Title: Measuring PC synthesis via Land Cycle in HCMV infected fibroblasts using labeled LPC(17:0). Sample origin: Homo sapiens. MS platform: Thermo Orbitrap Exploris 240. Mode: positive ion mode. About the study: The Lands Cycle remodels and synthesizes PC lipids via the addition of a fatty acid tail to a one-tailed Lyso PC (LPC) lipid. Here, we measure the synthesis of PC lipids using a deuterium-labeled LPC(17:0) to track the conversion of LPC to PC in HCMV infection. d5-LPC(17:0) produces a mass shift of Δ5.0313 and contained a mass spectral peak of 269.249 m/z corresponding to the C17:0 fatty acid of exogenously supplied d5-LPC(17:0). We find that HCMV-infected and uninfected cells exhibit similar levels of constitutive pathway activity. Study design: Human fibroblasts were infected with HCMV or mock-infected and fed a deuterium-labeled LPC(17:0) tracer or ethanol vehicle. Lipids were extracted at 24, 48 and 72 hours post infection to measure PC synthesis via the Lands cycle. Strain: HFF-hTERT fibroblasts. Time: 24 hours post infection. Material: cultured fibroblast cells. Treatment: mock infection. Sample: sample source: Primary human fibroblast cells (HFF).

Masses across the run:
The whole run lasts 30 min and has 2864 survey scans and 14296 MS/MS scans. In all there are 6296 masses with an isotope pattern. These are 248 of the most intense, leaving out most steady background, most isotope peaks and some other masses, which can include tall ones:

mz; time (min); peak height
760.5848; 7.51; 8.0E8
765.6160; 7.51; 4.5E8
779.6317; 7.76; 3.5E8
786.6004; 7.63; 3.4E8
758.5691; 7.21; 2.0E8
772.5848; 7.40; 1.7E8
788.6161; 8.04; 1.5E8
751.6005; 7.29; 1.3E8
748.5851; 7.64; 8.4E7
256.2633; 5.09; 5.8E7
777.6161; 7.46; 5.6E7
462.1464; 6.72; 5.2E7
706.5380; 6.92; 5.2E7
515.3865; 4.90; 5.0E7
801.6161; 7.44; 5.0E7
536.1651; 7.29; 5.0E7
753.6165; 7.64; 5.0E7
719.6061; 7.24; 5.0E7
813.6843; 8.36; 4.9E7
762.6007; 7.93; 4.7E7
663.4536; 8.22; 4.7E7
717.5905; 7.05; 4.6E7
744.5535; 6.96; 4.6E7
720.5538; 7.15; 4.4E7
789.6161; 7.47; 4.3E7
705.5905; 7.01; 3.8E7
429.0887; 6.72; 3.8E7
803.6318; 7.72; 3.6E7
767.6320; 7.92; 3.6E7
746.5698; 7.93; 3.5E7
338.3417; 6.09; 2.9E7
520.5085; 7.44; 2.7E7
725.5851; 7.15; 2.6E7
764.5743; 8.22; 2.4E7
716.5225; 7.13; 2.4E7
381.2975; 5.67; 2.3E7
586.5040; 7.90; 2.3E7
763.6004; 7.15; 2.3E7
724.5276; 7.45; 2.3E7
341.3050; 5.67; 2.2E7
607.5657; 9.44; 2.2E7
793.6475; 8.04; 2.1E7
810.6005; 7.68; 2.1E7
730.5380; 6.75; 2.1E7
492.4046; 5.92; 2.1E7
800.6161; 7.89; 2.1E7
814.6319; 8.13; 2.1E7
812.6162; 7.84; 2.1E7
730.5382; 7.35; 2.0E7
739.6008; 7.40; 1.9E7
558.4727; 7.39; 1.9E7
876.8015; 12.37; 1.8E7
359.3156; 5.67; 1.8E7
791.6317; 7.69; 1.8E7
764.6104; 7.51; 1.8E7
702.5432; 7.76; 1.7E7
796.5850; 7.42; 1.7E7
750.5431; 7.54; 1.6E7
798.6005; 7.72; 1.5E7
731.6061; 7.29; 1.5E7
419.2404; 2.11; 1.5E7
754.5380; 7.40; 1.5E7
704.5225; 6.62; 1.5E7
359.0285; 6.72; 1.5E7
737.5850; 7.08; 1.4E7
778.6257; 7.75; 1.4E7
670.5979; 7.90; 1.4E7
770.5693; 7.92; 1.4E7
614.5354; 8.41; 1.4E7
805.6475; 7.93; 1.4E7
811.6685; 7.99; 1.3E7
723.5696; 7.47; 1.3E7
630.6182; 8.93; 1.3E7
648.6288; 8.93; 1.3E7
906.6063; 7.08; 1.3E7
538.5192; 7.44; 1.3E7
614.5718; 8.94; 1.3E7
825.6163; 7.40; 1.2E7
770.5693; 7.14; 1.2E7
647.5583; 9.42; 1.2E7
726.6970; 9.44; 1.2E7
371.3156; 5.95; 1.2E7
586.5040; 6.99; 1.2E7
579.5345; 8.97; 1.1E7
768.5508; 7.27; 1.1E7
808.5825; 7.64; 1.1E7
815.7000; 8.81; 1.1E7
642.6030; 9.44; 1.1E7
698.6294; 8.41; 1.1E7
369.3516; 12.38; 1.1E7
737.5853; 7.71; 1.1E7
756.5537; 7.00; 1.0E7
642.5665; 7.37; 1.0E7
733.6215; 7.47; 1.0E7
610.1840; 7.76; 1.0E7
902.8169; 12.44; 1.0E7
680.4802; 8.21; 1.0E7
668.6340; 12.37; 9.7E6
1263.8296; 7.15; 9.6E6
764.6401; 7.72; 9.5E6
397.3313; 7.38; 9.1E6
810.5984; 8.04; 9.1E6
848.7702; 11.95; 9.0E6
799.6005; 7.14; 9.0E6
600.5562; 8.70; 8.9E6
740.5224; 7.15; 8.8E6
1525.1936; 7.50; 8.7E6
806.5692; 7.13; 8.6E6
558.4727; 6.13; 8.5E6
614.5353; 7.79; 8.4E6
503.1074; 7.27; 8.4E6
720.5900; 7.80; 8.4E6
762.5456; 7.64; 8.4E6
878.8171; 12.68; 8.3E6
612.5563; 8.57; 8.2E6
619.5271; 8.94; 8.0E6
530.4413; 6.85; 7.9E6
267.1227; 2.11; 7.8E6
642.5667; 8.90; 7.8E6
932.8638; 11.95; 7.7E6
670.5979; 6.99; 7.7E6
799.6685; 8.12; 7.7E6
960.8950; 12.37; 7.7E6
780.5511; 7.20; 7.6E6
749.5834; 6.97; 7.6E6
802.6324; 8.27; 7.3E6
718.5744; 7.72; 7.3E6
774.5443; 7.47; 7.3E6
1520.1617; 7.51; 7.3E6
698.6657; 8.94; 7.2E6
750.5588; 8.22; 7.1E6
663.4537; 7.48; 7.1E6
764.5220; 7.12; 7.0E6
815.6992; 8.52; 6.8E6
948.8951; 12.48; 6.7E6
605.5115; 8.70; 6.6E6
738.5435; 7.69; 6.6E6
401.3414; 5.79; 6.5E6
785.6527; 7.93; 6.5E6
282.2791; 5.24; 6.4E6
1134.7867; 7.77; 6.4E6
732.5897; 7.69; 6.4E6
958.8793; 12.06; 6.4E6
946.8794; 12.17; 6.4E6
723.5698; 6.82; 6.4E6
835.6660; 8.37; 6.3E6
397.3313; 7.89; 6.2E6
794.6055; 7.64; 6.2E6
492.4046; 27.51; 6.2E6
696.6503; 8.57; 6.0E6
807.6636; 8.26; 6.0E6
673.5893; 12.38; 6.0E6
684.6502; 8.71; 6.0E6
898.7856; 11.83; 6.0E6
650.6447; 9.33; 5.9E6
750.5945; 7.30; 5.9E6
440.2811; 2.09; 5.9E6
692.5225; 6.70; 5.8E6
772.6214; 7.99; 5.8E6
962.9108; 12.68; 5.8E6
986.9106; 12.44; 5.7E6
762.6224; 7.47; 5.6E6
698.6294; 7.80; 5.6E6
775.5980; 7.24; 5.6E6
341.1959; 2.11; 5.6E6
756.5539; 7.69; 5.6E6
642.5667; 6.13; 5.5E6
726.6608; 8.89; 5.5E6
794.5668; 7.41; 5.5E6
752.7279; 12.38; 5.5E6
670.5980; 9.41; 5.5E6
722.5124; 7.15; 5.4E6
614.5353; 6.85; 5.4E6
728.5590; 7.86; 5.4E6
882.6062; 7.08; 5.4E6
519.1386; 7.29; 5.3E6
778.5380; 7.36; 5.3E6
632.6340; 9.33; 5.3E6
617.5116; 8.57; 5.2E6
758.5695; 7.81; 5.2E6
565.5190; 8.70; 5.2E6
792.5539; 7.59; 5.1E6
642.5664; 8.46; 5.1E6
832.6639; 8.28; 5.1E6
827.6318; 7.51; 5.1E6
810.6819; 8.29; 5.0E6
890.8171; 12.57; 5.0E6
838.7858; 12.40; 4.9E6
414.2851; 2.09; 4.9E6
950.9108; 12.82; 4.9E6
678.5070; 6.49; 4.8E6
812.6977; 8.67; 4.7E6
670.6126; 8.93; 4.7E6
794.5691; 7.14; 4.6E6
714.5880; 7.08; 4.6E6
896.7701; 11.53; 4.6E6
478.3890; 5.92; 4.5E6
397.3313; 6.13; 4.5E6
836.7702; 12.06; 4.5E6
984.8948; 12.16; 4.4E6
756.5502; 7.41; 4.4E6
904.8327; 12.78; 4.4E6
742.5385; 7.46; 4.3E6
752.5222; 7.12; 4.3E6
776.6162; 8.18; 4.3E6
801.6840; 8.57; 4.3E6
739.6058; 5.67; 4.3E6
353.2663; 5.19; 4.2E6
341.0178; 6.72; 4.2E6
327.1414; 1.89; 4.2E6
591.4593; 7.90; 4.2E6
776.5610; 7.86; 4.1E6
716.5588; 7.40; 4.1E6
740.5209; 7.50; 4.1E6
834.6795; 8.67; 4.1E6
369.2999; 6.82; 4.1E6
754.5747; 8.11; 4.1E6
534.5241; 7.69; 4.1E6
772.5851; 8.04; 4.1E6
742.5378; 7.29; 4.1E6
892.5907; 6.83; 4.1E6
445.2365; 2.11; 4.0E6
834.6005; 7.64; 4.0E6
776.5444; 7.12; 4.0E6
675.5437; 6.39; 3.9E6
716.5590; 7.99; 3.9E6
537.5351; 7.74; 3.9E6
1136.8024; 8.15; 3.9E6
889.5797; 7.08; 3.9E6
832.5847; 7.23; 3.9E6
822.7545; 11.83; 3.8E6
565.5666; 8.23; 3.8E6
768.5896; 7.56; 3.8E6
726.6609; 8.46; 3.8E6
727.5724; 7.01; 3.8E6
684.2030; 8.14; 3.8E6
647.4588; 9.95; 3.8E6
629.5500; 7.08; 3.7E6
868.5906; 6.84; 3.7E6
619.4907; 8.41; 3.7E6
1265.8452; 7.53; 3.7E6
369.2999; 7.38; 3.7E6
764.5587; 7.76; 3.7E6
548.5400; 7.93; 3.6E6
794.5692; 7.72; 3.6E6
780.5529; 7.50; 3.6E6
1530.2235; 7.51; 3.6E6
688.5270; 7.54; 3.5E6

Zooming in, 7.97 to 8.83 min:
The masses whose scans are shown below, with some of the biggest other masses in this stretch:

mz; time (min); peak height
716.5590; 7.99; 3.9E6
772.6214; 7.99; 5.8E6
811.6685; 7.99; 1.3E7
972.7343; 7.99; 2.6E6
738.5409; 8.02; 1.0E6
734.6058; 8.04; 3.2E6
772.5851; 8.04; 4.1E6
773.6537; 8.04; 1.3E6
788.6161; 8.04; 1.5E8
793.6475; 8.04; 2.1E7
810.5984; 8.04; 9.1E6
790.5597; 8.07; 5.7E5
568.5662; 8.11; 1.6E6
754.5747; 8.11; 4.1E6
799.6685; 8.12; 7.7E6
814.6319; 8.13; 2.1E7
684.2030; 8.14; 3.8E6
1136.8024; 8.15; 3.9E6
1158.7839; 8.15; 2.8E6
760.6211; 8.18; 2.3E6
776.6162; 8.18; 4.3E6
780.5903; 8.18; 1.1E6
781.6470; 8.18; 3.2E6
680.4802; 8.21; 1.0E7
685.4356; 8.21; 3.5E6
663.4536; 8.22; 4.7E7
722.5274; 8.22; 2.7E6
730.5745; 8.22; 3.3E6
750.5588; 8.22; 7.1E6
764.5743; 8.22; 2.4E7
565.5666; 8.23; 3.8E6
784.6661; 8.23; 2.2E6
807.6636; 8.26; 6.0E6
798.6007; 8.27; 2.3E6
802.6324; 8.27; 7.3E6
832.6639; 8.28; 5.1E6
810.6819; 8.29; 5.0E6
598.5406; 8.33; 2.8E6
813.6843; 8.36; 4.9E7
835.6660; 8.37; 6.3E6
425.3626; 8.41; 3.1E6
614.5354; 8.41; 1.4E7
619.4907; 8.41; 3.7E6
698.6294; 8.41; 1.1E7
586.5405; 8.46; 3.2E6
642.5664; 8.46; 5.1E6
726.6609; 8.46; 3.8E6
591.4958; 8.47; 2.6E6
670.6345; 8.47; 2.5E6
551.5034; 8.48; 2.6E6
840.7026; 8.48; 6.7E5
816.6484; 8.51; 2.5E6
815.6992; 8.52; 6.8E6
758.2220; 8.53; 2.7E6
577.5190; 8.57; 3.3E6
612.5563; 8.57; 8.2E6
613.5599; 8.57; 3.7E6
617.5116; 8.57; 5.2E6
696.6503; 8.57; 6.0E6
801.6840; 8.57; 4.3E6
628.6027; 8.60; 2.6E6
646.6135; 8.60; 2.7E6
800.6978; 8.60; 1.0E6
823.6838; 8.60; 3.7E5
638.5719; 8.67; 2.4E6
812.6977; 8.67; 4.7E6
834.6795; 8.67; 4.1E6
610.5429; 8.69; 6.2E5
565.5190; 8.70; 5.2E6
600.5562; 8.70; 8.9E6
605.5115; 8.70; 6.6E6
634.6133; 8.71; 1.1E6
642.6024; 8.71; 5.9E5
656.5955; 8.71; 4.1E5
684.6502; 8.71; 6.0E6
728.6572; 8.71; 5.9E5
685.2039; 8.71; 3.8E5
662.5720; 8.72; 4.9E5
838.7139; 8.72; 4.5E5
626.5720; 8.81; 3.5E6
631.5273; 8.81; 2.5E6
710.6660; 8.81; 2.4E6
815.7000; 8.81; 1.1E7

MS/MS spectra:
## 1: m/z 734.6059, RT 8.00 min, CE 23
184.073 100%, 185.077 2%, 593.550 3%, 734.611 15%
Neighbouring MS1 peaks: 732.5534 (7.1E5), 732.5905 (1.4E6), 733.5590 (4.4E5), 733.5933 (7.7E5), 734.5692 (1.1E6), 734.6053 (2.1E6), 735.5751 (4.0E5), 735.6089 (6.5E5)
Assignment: Ion C41H85NO7P+, likely [M+H]+ of C41H84NO7P; structure open. (p = 0.97)

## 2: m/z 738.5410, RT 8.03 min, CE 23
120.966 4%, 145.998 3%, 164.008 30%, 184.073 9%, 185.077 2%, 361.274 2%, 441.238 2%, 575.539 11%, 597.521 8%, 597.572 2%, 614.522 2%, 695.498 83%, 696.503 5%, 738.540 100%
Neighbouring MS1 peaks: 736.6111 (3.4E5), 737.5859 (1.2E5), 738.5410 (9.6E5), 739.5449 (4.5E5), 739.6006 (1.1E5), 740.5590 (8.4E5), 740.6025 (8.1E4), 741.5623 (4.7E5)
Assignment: The ion is C40H78NNaO7P+. (p = 0.90) Class: Glycerophospholipids.

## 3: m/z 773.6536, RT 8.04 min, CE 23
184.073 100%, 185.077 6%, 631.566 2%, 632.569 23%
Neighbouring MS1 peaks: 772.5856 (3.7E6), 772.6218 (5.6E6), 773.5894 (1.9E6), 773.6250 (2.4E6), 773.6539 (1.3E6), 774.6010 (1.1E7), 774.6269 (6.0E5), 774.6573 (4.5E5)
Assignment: [M+H]+ of SM 39:1;O2, C44H89N2O6P. (p = 0.95)

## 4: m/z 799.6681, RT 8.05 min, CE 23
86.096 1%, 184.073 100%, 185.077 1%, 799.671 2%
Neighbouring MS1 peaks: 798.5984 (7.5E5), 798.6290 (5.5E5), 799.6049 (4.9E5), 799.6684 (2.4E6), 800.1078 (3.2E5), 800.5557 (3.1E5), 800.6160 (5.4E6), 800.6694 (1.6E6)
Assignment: [M+H]+ of SM 41:2;O2, C46H91N2O6P. (p = 0.99)

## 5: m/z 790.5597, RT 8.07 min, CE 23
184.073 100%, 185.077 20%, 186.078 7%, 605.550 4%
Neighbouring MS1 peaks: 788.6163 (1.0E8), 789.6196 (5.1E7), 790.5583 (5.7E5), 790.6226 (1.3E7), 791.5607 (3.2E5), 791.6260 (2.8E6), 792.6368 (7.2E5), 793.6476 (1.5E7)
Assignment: Ion C42H81NO10P+, likely [M+H]+ of C42H80NO10P; structure open. (p = 0.93) Class: Glycerophospholipids.

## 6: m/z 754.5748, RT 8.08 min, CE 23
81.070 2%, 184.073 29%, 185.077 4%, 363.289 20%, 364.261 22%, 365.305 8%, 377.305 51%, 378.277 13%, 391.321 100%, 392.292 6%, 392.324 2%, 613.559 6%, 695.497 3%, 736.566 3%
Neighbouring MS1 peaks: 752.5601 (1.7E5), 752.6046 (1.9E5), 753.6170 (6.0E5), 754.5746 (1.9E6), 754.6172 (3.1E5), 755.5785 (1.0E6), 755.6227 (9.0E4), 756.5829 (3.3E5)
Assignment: Assigned product ions: 391.321 C25H43O3+, 377.305 C24H41O3+, 184.073 C5H15NO4P+. The ion is C43H81NO7P+. (p = 0.99) Class: Glycerophospholipids.

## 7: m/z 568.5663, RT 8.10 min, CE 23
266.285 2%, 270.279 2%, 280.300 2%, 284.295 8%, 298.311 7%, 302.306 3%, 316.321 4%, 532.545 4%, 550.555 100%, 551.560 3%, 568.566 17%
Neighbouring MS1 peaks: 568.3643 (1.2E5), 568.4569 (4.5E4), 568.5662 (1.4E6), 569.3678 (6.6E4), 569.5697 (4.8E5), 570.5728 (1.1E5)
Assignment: Cer 36:0;O2, C36H73NO3, [M+H]+ (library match). Sum composition; the individual chains are not resolved. Belongs to ceramide.

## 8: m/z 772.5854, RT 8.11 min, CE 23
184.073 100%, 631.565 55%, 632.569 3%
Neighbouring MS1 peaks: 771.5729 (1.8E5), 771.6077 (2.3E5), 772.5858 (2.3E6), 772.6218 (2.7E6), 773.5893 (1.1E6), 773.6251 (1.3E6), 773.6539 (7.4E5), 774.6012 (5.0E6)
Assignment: The ion is C43H83NO8P+. (p = 0.97)

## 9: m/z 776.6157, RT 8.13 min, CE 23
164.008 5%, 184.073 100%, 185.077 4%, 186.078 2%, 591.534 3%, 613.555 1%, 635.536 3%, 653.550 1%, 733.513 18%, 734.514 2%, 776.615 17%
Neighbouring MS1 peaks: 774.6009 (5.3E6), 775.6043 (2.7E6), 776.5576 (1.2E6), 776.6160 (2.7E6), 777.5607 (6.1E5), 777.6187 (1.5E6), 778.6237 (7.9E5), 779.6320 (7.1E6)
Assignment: [M+H]+ of PC 35:0, C43H86NO8P (rule-based lipid annotation).

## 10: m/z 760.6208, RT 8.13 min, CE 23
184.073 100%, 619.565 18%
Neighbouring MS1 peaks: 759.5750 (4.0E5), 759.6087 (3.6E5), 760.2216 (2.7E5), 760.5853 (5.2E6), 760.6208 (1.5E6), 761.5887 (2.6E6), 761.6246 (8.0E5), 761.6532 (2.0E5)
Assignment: Fragments: 619.565 C40H75O4+, 184.073 C5H15NO4P+. [M+H]+ of PC O-35:1, C43H86NO7P. (p = 0.90)

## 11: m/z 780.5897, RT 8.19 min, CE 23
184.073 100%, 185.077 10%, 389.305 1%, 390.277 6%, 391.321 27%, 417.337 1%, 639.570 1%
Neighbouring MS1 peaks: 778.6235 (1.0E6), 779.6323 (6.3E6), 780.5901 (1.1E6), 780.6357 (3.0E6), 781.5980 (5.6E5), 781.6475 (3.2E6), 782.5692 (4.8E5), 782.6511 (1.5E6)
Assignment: The ion is C45H83NO7P+. (p = 0.99) Class: Glycerophospholipids.

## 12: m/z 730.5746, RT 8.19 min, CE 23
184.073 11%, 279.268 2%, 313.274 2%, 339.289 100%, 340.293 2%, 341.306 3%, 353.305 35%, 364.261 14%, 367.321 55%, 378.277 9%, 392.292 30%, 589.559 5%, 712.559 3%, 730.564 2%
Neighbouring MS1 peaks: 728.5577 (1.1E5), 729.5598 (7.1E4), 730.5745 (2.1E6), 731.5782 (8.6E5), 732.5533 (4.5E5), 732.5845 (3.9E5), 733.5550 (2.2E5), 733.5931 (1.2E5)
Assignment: The ion is C41H81NO7P+. (p = 0.99)

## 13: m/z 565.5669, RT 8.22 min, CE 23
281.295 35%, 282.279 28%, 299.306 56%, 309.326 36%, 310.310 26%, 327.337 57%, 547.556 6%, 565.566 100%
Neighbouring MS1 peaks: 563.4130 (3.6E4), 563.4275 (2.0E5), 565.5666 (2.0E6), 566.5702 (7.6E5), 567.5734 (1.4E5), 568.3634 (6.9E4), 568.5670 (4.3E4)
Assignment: Assigned ions: 327.337 C20H43N2O+, 299.306 C18H39N2O+. The ion is C36H73N2O2+. (p = 1.00)

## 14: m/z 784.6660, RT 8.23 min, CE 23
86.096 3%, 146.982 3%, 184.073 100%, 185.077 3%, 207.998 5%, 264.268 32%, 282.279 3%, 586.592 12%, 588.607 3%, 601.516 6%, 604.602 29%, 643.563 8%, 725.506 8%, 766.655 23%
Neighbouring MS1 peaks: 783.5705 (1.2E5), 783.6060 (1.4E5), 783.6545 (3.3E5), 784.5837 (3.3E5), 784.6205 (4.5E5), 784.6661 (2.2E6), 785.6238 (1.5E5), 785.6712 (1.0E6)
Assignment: Level 3: HexCer 18:1;O2/22:0 | C46H89NO8 | [M+H]+. Double-bond positions are not determined.

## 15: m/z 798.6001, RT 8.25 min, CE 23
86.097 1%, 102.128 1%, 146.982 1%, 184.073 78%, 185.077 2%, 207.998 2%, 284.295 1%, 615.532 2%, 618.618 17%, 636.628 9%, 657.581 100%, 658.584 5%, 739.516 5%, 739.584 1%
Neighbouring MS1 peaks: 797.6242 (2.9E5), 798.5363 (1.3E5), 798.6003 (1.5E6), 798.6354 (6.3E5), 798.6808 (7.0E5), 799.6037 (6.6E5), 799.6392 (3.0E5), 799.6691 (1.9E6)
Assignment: Assigned ions: 657.581 C43H77O4+, 636.628 C41H82NO3+, 618.618 C41H80NO2+, 184.073 C5H15NO4P+. The ion is C45H85NO8P+. (p = 0.99) Class: Glycerophospholipids.

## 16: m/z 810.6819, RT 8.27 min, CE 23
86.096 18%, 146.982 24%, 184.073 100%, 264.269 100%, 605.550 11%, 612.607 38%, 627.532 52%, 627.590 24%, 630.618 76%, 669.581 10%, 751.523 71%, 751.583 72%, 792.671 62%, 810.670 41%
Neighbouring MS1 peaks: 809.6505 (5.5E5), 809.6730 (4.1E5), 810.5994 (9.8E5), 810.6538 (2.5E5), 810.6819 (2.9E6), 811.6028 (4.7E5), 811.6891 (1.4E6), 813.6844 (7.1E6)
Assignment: Assigned product ions: 792.671 C48H90NO7+, 630.618 C42H80NO2+, 612.607 C42H78NO+, 605.550 C39H73O4+, 264.269 C18H34N+. [M+H]+ of HexCer 18:1;O2/24:1, C48H91NO8 (rule-based lipid annotation).

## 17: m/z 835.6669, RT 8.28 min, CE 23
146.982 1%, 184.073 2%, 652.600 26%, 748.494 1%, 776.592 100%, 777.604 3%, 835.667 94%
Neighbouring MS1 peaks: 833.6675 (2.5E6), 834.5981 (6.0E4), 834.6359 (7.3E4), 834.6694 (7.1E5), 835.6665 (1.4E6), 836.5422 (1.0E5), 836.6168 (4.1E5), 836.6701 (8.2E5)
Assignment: [M+Na]+ of SM 42:2;O2, C47H93N2O6P. (p = 0.97)

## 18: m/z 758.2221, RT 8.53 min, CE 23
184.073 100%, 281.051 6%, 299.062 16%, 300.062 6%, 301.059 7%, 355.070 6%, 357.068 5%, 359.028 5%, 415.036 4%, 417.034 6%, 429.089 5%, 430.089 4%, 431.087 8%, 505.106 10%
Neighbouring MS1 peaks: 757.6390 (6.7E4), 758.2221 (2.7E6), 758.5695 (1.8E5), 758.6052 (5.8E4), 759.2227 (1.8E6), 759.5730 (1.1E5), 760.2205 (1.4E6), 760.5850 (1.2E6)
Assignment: Likely siloxane background ion. This scan alone may not settle the call. (p = 0.93)

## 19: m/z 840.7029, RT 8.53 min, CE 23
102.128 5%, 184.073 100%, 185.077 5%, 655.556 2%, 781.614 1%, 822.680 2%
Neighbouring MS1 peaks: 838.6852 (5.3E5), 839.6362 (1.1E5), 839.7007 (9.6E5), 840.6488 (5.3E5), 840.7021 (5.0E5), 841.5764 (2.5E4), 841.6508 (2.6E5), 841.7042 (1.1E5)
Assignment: Probably SM 44:3;O2, C49H95N2O6P, as [M+H]+. The selected precursor is its M+1 isotope peak. (p = 0.79) The spectrum may be mixed.

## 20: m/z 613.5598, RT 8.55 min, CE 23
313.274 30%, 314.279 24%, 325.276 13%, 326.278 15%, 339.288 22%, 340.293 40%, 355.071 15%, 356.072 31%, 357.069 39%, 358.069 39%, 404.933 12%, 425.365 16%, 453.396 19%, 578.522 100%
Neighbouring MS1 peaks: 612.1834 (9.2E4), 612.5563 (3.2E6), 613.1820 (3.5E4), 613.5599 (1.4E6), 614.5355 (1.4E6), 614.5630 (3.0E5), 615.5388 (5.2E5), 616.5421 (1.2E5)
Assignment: Precursor loses H2O + NH3 to 578.522. The ion is C37H74NO5+. The selected precursor is its M+1 isotope peak.

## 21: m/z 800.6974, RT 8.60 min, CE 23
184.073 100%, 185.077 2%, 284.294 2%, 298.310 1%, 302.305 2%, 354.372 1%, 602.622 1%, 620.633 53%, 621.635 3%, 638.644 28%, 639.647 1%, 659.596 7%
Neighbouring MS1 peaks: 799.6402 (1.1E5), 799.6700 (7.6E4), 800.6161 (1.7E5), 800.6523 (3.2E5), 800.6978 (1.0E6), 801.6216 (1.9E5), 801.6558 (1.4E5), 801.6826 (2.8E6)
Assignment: Precursor loses C6H10O5 to 638.644, C6H12O6 to 620.633. No formula scored well. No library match.

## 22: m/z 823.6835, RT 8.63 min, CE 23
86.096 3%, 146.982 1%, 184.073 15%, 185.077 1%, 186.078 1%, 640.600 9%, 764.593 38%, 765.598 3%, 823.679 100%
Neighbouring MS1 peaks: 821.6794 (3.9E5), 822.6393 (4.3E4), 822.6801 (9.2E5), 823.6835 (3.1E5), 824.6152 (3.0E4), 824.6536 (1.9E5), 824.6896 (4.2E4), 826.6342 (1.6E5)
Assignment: Best ion formula, uncertain: C45H94N2O8P+. The selected precursor is its M+2 isotope peak.

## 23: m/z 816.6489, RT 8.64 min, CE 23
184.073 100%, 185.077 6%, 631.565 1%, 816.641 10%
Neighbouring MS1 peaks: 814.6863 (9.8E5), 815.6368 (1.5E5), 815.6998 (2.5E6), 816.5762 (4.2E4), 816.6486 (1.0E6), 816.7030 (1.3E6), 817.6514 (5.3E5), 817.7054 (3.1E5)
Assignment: Tentatively the lipid PC 38:1 (C46H90NO8P, [M+H]+). (p = 0.60) The spectrum may be mixed.

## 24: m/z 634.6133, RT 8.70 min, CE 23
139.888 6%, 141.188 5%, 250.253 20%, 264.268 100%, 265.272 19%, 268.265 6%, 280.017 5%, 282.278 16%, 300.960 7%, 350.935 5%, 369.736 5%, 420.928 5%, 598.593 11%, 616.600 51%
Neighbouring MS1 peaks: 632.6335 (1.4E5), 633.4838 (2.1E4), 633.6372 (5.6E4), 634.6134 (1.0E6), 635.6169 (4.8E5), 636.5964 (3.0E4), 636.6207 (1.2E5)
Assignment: Peaks explained: 598.593 C41H76NO+, 282.278 C18H36NO+, 264.268 C18H34N+, 250.253 C17H32N+. ceramide; Cer 18:1;O2/23:1; C41H79NO3; [M+H]+. Double-bond positions are not determined.

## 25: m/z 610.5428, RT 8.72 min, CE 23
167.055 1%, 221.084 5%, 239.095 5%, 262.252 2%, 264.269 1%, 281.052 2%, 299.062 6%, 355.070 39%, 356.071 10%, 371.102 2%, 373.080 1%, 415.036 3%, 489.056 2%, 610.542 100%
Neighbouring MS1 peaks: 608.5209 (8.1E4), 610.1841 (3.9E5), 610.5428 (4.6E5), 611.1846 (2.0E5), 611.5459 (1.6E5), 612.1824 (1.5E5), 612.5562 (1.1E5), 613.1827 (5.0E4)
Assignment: Likely siloxane background ion. (p = 0.95) The spectrum may be mixed.

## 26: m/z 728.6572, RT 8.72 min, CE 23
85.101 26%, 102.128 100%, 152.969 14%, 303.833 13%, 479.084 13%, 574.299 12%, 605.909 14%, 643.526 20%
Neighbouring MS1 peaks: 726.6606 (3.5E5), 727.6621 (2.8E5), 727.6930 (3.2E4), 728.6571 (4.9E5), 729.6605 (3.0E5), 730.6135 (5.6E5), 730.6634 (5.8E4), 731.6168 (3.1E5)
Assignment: Best ion formula, uncertain: C44H88NO6+. The selected precursor is its M+2 isotope peak. (p = 0.68)

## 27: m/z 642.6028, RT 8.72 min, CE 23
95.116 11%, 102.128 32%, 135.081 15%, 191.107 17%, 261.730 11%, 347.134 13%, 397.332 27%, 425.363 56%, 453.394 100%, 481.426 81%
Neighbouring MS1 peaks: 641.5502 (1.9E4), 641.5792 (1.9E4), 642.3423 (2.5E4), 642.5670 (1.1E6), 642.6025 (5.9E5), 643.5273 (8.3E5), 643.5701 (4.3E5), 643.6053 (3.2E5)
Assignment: Best ion formula, uncertain: C39H80NO5+. The call may need more than this one scan. Much of the strong signal is not assigned to this ion. The spectrum may be mixed.

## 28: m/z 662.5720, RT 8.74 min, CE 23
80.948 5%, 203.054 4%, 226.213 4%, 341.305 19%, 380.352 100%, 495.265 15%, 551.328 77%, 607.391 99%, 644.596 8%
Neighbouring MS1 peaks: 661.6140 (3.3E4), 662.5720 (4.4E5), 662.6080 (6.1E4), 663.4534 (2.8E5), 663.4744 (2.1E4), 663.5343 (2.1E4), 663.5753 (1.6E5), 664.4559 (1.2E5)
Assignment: The ion is C41H76NO5+. Much of the strong signal is not assigned to this ion.

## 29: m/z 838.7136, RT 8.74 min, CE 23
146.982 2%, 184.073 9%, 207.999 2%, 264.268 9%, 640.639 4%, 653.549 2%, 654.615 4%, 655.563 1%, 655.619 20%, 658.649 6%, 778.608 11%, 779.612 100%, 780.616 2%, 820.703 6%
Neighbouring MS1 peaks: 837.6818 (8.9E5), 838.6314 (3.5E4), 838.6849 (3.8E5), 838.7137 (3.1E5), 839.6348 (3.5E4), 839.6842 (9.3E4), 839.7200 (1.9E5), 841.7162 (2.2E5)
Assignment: The ion is C50H96NO8+. This scan alone may not settle the call. Much of the strong signal is not assigned to this ion. The spectrum may be mixed.

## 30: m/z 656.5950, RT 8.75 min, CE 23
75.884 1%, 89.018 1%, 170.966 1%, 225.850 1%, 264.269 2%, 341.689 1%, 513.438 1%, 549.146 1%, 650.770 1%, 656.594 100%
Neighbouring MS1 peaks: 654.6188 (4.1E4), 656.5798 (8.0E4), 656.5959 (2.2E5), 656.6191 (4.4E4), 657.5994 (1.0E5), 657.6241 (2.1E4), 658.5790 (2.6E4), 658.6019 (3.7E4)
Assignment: Comes out with scan 24, and the two masses fit one molecule, C41H79NO3, as [M+H]+ there and [M+Na]+ here. So this ion is probably C41H79NNaO3+.

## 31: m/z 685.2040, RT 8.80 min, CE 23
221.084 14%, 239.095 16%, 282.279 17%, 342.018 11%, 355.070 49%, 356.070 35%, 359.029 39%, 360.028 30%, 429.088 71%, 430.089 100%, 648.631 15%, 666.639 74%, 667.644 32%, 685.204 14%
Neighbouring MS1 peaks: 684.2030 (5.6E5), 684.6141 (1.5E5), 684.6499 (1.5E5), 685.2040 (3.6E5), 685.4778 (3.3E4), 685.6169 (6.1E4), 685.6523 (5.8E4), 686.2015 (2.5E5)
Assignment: Likely siloxane background ion. (p = 0.95) The spectrum may be mixed.

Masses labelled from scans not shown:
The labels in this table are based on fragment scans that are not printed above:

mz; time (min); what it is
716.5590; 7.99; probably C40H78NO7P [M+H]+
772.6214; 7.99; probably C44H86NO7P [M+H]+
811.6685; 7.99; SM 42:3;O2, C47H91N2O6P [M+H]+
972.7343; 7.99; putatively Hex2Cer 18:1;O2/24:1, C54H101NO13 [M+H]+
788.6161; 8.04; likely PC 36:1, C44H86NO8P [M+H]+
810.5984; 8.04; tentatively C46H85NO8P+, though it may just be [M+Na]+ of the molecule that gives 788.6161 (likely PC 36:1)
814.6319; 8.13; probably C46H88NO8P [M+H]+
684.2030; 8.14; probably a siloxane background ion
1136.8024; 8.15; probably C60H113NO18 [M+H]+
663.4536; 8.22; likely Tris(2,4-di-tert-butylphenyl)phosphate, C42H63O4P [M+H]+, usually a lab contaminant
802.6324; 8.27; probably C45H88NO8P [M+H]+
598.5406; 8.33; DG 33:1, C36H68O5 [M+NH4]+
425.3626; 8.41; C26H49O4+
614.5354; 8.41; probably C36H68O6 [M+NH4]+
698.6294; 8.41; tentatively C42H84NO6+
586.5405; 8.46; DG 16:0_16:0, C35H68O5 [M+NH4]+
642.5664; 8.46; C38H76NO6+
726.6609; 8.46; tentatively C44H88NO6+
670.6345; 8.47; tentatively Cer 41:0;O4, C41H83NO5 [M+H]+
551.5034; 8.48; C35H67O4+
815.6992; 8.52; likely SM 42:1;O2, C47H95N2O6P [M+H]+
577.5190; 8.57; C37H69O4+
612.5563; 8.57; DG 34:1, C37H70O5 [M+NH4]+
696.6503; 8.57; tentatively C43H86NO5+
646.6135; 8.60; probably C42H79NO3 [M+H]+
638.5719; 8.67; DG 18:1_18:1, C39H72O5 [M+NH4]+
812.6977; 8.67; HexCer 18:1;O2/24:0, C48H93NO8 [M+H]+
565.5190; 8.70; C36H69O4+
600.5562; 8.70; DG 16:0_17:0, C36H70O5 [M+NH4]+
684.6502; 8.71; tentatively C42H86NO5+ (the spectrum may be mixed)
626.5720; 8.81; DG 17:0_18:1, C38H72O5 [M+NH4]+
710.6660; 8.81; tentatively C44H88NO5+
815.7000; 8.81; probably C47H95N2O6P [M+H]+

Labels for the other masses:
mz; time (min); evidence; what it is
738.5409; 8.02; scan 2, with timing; probably [M+Na]+ of the molecule that gives 716.5590 (C40H78NO7P)
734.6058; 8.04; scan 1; probably C41H84NO7P [M+H]+
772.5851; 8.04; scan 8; C43H83NO8P+
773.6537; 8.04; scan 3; SM 39:1;O2, C44H89N2O6P [M+H]+
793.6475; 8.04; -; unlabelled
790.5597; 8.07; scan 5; probably C42H80NO10P [M+H]+
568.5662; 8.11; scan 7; putatively Cer 36:0;O2, C36H73NO3 [M+H]+
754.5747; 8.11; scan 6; C43H81NO7P+
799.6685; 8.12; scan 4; SM 41:2;O2, C46H91N2O6P [M+H]+
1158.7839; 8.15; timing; probably [M+Na]+ of the molecule that gives 1136.8024 (C60H113NO18)
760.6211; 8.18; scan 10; PC O-35:1, C43H86NO7P [M+H]+
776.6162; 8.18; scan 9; PC 35:0, C43H86NO8P [M+H]+
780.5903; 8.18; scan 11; C45H83NO7P+
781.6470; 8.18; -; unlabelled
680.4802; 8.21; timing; probably [M+NH4]+ of the molecule that gives 663.4536 (likely Tris(2,4-di-tert-butylphenyl)phosphate), usually a lab contaminant
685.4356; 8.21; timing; probably [M+Na]+ of the molecule that gives 663.4536 (likely Tris(2,4-di-tert-butylphenyl)phosphate), usually a lab contaminant
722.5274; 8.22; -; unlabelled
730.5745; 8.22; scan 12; C41H81NO7P+
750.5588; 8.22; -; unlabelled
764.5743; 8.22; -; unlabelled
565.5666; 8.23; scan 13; C36H73N2O2+
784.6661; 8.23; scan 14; HexCer 18:1;O2/22:0, C46H89NO8 [M+H]+
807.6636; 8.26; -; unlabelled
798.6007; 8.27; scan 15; C45H85NO8P+
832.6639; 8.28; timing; probably [M+Na]+ of the molecule that gives 810.6819 (HexCer 18:1;O2/24:1)
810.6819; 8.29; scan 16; HexCer 18:1;O2/24:1, C48H91NO8 [M+H]+
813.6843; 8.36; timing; probably [M+H]+ of the molecule that gives 835.6660 (SM 42:2;O2)
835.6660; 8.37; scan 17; SM 42:2;O2, C47H93N2O6P [M+Na]+
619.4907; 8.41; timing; probably [M+Na]+ of the molecule that gives 614.5354 (C36H68O6)
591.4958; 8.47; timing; probably [M+Na]+ of the molecule that gives 586.5405 (DG 16:0_16:0)
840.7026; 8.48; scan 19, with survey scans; probably an isotope peak of 839.7007
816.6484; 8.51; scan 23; tentatively PC 38:1, C46H90NO8P [M+H]+ (the spectrum may be mixed)
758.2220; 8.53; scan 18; probably a siloxane background ion
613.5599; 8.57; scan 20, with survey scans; probably an isotope peak of 612.5563
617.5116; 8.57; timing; probably [M+Na]+ of the molecule that gives 612.5563 (DG 34:1)
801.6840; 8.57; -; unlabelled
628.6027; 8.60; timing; probably [M+H-H2O]+ of the molecule that gives 646.6135 (C42H79NO3)
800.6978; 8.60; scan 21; unlabelled
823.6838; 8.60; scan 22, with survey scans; probably an isotope peak of 822.6804
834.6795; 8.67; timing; probably [M+Na]+ of the molecule that gives 812.6977 (HexCer 18:1;O2/24:0)
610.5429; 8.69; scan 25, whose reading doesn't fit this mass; unlabelled
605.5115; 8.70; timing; probably [M+Na]+ of the molecule that gives 600.5562 (DG 16:0_17:0)
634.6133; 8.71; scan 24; Cer 18:1;O2/23:1, C41H79NO3 [M+H]+
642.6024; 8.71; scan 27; tentatively C39H80NO5+ (the spectrum may be mixed)
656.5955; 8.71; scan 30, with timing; probably [M+Na]+ of the molecule that gives 634.6133 (Cer 18:1;O2/23:1)
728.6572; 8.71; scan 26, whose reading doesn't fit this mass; unlabelled
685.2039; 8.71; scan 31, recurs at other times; probably a siloxane background ion (perhaps background, or a peak's tail)
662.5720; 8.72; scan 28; probably C41H76NO5+ (the spectrum may be mixed)
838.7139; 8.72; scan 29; probably C50H96NO8+ (the spectrum may be mixed)
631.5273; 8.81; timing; probably [M+Na]+ of the molecule that gives 626.5720 (DG 17:0_18:1)

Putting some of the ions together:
- At 7.99 min, 2 masses probably come from one molecule, C40H78NO7P: 716.5590 [M+H]+ and 738.5409 [M+Na]+.
- At 8.15 min, 2 masses probably come from one molecule, C60H113NO18: 1136.8024 [M+H]+ and 1158.7839 [M+Na]+.
- At 8.22 min, 3 masses probably come from one molecule, likely Tris(2,4-di-tert-butylphenyl)phosphate (C42H63O4P), usually a lab contaminant: 663.4536 [M+H]+, 685.4356 [M+Na]+ and 680.4802 [M+NH4]+.
- At 8.29 min, 2 masses probably come from one molecule, HexCer 18:1;O2/24:1 (C48H91NO8): 810.6819 [M+H]+ and 832.6639 [M+Na]+.
- At 8.37 min, 2 masses probably come from one molecule, SM 42:2;O2 (C47H93N2O6P): 835.6660 [M+Na]+ and 813.6843 [M+H]+.
- At 8.41 min, 2 masses probably come from one molecule, C36H68O6: 614.5354 [M+NH4]+ and 619.4907 [M+Na]+.
- At 8.46 min, 2 masses probably come from one molecule, DG 16:0_16:0 (C35H68O5): 586.5405 [M+NH4]+ and 591.4958 [M+Na]+.
- At 8.57 min, 2 masses probably come from one molecule, DG 34:1 (C37H70O5): 612.5563 [M+NH4]+ and 617.5116 [M+Na]+.
- At 8.60 min, 2 masses probably come from one molecule, C42H79NO3: 646.6135 [M+H]+ and 628.6027 [M+H-H2O]+.
- At 8.67 min, 2 masses probably come from one molecule, HexCer 18:1;O2/24:0 (C48H93NO8): 812.6977 [M+H]+ and 834.6795 [M+Na]+.
- At 8.70 min, 2 masses probably come from one molecule, DG 16:0_17:0 (C36H70O5): 600.5562 [M+NH4]+ and 605.5115 [M+Na]+.
- At 8.71 min, 2 masses probably come from one molecule, Cer 18:1;O2/23:1 (C41H79NO3): 634.6133 [M+H]+ and 656.5955 [M+Na]+.
- At 8.81 min, 2 masses probably come from one molecule, DG 17:0_18:1 (C38H72O5): 626.5720 [M+NH4]+ and 631.5273 [M+Na]+.